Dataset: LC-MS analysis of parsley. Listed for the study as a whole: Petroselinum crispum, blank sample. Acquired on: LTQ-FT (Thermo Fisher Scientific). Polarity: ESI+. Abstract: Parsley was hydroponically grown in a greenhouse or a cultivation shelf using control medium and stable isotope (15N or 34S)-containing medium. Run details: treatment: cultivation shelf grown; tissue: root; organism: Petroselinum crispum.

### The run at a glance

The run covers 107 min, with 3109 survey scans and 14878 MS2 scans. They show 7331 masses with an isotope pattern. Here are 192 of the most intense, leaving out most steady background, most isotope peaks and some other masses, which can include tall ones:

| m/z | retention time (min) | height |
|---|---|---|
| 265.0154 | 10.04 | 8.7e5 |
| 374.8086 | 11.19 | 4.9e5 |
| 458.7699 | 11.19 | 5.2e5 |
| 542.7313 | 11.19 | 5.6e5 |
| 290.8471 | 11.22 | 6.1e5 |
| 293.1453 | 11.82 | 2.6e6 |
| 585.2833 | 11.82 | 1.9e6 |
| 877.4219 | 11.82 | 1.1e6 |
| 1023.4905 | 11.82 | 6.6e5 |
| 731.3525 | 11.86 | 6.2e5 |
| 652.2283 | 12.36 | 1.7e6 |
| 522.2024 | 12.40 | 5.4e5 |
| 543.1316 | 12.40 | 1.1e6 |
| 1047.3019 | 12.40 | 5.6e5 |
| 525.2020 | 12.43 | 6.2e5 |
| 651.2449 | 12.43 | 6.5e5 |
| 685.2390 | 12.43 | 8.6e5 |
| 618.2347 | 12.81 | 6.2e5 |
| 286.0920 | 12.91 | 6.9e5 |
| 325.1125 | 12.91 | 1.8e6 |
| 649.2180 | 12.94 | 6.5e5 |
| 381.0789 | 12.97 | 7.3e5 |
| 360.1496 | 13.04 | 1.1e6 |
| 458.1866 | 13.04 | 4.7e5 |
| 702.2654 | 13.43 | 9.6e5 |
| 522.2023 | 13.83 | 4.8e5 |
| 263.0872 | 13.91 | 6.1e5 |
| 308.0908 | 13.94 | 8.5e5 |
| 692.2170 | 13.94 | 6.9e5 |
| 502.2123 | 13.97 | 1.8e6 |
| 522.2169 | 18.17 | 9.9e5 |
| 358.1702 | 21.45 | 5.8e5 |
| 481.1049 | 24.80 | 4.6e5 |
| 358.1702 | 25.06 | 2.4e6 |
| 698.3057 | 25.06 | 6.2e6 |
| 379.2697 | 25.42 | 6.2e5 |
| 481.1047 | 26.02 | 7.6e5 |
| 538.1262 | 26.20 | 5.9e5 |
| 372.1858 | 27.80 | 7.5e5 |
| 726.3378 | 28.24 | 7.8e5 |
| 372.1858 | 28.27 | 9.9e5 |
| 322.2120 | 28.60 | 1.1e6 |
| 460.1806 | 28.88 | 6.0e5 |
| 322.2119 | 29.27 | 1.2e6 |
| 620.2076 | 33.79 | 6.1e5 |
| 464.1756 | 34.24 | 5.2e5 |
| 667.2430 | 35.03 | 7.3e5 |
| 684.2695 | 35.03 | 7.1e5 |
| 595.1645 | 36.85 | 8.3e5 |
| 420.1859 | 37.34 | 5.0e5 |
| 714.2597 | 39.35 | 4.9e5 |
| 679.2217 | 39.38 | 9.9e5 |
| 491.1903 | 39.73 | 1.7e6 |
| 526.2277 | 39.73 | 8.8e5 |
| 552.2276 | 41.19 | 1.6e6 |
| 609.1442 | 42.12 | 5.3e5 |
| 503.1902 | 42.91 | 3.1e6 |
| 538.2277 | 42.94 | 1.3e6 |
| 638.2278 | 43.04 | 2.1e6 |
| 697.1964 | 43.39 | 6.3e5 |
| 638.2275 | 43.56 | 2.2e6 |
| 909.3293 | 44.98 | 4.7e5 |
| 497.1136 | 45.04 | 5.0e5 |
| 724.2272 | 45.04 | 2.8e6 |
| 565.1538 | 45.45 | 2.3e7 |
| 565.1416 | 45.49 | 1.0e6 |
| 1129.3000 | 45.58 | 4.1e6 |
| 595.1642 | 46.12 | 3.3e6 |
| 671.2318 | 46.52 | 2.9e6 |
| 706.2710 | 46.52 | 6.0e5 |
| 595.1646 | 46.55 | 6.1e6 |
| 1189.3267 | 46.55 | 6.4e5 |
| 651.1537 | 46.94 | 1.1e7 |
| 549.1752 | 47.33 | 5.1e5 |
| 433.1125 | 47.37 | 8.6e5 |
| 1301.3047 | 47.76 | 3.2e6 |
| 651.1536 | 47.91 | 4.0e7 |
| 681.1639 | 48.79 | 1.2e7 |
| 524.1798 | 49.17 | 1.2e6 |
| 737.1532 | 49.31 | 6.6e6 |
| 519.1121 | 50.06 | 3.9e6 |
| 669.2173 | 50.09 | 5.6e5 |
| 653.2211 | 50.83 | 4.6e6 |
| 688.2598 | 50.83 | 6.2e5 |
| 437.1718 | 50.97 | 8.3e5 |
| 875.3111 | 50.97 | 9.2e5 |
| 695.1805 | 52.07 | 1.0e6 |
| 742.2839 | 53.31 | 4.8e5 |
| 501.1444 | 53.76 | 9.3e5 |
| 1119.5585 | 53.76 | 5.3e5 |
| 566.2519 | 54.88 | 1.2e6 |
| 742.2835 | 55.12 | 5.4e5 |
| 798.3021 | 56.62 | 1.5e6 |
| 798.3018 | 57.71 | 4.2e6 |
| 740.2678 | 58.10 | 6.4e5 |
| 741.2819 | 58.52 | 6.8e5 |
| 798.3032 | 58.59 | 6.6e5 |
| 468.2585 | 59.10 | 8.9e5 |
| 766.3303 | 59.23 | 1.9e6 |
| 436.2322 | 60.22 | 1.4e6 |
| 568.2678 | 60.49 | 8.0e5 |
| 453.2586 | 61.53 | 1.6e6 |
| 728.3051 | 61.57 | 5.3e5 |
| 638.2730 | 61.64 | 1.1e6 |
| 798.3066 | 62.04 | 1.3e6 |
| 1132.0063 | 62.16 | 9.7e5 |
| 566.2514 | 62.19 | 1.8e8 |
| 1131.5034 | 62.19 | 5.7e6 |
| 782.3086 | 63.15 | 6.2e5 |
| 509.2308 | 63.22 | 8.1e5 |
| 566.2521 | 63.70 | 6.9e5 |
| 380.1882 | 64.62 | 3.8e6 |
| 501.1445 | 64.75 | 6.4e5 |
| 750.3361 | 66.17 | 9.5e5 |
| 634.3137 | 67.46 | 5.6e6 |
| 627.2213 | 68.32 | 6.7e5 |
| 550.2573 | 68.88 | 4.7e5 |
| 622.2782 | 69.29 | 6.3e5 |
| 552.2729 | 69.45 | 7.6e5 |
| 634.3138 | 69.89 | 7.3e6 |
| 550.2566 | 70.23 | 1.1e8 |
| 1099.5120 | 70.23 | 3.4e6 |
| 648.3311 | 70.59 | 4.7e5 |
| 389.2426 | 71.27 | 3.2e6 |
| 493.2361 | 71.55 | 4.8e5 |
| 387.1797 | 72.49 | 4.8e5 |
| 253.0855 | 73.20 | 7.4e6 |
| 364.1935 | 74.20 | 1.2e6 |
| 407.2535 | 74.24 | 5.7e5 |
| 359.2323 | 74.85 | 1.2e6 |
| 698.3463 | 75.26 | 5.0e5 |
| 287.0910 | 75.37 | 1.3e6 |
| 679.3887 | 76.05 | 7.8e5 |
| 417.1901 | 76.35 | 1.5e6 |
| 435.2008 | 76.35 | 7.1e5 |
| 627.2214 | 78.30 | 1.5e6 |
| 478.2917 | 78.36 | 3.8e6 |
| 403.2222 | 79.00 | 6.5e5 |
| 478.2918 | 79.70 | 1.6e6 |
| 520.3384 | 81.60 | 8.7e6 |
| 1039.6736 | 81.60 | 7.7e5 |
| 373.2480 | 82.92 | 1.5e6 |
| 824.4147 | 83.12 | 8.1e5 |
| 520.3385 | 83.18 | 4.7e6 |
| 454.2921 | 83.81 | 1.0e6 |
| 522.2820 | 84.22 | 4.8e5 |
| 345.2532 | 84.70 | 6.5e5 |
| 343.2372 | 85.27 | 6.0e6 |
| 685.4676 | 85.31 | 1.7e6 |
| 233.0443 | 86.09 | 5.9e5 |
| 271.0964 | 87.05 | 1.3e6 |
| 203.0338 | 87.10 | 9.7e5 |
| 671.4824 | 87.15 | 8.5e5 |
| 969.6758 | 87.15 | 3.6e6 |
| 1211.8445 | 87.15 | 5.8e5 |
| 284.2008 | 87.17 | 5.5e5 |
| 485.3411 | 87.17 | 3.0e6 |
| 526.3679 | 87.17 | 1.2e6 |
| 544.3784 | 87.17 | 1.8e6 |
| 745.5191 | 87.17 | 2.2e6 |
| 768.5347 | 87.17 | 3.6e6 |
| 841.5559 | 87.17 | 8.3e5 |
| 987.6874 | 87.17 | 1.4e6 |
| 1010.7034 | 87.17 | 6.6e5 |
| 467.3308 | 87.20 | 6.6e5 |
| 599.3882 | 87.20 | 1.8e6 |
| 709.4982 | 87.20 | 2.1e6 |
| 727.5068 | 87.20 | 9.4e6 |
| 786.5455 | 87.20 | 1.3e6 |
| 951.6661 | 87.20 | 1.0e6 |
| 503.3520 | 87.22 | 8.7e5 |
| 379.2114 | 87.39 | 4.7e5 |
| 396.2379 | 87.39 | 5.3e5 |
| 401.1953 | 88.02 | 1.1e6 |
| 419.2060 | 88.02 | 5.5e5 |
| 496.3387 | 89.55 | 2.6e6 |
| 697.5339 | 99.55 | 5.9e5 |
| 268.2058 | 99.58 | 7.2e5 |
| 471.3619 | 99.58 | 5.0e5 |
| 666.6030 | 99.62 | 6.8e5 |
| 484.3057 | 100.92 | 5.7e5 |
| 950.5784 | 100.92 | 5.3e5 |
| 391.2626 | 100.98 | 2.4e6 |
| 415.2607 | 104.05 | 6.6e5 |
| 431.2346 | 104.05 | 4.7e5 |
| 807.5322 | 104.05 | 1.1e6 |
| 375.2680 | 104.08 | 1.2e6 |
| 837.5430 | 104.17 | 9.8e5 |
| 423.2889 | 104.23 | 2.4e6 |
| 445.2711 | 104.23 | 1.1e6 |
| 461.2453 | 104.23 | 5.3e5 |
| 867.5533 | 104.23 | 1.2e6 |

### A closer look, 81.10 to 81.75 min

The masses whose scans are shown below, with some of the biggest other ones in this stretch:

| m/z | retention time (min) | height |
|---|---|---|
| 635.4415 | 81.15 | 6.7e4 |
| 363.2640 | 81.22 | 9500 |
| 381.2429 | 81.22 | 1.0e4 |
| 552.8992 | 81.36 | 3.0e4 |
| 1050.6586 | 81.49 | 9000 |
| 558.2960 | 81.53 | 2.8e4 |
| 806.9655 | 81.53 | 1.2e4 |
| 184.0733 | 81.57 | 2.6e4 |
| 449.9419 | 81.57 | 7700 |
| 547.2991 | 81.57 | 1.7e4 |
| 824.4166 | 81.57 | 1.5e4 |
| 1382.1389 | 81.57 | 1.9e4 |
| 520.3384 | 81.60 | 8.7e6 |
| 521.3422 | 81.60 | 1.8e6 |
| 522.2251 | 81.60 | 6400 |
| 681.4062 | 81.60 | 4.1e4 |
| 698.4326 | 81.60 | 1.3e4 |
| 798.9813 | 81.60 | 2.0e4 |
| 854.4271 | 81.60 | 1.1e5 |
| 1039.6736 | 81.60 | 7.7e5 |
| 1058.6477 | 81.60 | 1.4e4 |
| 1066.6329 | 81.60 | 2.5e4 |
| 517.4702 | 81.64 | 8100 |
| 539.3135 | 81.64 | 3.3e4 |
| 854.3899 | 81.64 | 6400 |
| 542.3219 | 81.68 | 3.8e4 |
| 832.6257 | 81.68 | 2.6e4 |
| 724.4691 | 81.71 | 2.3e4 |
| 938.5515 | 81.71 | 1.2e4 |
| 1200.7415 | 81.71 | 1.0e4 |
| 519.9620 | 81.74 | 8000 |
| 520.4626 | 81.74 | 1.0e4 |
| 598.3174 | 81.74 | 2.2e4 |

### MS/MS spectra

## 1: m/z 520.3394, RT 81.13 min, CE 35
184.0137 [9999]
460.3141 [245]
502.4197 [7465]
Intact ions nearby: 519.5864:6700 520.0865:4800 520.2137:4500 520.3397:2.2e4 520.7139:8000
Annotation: Ion formula probably C26H51NO7P+. Estimated probability 0.54. The spectrum may be mixed.

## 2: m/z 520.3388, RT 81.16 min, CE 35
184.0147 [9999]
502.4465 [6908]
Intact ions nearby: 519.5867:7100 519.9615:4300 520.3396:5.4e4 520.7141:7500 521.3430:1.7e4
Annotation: Ion formula probably C26H51NO7P+. This scan alone may not settle the call.

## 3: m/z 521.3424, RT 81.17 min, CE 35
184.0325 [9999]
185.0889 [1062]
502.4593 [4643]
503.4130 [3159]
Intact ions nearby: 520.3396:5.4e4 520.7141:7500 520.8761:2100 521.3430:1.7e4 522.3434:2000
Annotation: Ion formula probably C26H51NO7P+. The selected precursor is its M+1 isotope peak.

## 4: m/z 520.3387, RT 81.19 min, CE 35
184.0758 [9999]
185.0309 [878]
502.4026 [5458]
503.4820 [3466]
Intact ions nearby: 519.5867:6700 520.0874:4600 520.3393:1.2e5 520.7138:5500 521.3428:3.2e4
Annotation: Tentatively the lipid LPC 18:2 (C26H50NO7P, [M+H]+). Estimated probability 0.62.
Assigned peaks:
- m/z 184.0758 C12H10NO+

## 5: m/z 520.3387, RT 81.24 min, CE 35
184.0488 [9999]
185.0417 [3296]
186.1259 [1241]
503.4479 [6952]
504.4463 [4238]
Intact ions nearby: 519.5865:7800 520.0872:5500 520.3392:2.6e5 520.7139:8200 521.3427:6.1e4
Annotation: Ion formula probably C26H51NO7P+. This scan alone may not settle the call. Much of the strong signal is not assigned to this ion.

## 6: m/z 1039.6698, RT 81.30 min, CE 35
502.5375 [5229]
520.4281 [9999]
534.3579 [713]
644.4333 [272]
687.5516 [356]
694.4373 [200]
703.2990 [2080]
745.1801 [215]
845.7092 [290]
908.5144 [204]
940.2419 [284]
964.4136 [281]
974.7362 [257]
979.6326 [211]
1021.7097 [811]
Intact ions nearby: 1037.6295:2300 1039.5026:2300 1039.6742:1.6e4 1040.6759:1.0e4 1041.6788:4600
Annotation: Ion formula probably C52H101N2O14P2+. Another ion of the same compound would help confirm this. Much of the strong signal is not assigned to this ion.

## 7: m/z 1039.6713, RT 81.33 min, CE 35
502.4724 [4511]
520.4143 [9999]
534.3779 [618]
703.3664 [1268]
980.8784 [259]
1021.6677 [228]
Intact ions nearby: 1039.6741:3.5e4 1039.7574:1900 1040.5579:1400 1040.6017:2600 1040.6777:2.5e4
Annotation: Ion formula probably C52H101N2O14P2+. Another ion of the same compound would help confirm this. Much of the strong signal is not assigned to this ion.

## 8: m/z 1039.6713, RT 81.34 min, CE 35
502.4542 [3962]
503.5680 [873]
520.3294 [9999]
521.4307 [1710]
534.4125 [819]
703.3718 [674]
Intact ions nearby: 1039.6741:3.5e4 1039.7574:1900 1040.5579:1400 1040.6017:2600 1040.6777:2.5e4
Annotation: Ion formula probably C52H101N2O14P2+. Another ion of the same compound would help confirm this. Much of the strong signal is not assigned to this ion.

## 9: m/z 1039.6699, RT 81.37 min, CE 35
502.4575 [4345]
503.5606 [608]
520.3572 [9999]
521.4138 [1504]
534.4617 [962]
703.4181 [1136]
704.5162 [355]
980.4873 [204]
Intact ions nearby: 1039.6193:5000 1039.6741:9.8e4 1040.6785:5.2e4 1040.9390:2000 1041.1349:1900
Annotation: Ion formula probably C52H101N2O14P2+. Another ion of the same compound would help confirm this. Much of the strong signal is not assigned to this ion.

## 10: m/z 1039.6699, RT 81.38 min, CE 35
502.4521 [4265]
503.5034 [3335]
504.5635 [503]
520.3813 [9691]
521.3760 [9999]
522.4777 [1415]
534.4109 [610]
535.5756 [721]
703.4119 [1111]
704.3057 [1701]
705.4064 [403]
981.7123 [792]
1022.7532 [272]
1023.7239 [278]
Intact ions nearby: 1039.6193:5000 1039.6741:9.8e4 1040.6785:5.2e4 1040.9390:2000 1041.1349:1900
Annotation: Ion formula probably C52H101N2O14P2+. Another ion of the same compound would help confirm this. Much of the strong signal is not assigned to this ion.

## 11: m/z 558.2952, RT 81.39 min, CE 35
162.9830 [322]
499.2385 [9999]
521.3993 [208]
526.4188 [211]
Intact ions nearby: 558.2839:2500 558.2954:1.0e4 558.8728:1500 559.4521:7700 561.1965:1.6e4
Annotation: This mass peaks at the same time as that of scan 4, and the two masses fit one molecule, C26H50NO7P, as [M+H]+ there and [M+K]+ here. That would make the ion C26H50KNO7P+.

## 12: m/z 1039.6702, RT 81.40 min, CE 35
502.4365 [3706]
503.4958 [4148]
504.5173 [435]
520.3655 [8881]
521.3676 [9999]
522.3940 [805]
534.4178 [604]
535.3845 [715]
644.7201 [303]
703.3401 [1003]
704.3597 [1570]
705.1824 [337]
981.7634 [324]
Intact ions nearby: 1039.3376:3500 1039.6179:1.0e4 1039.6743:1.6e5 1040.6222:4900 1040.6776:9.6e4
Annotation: Ion formula probably C52H101N2O14P2+. Another ion of the same compound would help confirm this. Much of the strong signal is not assigned to this ion.

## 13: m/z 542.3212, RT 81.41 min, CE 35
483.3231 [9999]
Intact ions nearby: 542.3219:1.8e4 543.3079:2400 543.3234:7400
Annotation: This mass peaks at the same time as that of scan 4, and together they fit one molecule, C26H50NO7P, as [M+H]+ there and [M+Na]+ here. Tentatively the lipid LPC 18:2 (C26H50NO7P, [M+Na]+). Another ion of the same compound would help confirm this. Estimated probability 0.66.
Assigned peaks:
- m/z 483.3231 C25H49NaO5P+ loss of CHNO2

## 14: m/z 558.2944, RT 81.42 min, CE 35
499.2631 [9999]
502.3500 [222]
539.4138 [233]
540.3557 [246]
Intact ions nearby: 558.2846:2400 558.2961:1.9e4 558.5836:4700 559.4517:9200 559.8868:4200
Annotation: This mass peaks at the same time as that of scan 4, and together they fit one molecule, C26H50NO7P, as [M+H]+ there and [M+K]+ here. So this ion is probably C26H50KNO7P+.

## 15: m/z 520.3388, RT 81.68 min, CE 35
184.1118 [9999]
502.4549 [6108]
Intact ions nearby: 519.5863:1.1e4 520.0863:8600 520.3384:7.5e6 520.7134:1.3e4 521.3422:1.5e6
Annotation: Tentatively the lipid LPC 18:2 (C26H50NO7P, [M+H]+). This scan alone may not settle the call. Estimated probability 0.67.
Assigned peaks:
- m/z 184.1118 C13H14N+

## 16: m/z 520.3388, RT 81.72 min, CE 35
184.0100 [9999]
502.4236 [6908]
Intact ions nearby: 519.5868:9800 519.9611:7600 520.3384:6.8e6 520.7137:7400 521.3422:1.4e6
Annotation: Ion formula probably C26H51NO7P+. This scan alone may not settle the call. Much of the strong signal is not assigned to this ion.

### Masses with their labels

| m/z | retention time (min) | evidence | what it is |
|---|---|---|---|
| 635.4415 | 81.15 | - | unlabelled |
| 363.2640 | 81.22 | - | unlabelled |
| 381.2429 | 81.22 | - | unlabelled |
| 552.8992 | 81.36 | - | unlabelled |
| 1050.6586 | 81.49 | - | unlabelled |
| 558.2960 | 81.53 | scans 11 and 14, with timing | probably [M+K]+ of the molecule that gives 520.3384 (tentatively LPC 18:2) |
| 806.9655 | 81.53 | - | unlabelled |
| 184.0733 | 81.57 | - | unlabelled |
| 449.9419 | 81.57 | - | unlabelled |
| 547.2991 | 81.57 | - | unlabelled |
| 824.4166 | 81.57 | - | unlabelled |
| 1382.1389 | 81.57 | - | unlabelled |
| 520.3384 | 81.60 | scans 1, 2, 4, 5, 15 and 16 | tentatively LPC 18:2, C26H50NO7P [M+H]+ |
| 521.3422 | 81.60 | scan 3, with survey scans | probably an isotope peak of 520.3384 |
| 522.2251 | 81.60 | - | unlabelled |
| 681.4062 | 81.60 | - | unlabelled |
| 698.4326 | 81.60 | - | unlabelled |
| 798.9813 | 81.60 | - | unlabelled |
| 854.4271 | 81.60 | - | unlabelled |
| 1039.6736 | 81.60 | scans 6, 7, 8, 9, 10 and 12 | tentatively C52H101N2O14P2+ (the spectrum may be mixed) |
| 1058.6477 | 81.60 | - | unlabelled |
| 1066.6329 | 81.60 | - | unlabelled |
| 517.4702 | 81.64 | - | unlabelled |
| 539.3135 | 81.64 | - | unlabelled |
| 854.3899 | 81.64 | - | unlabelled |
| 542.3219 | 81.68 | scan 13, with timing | probably [M+Na]+ of the molecule that gives 520.3384 (tentatively LPC 18:2) |
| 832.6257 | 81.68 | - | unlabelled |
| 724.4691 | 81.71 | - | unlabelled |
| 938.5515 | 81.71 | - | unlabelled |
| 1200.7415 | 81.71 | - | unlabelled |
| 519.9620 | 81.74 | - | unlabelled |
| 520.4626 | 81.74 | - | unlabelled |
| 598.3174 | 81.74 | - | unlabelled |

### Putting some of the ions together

- At 81.60 min, 3 masses probably come from one molecule, tentatively LPC 18:2 (C26H50NO7P): 520.3384 [M+H]+, 542.3219 [M+Na]+ and 558.2960 [M+K]+.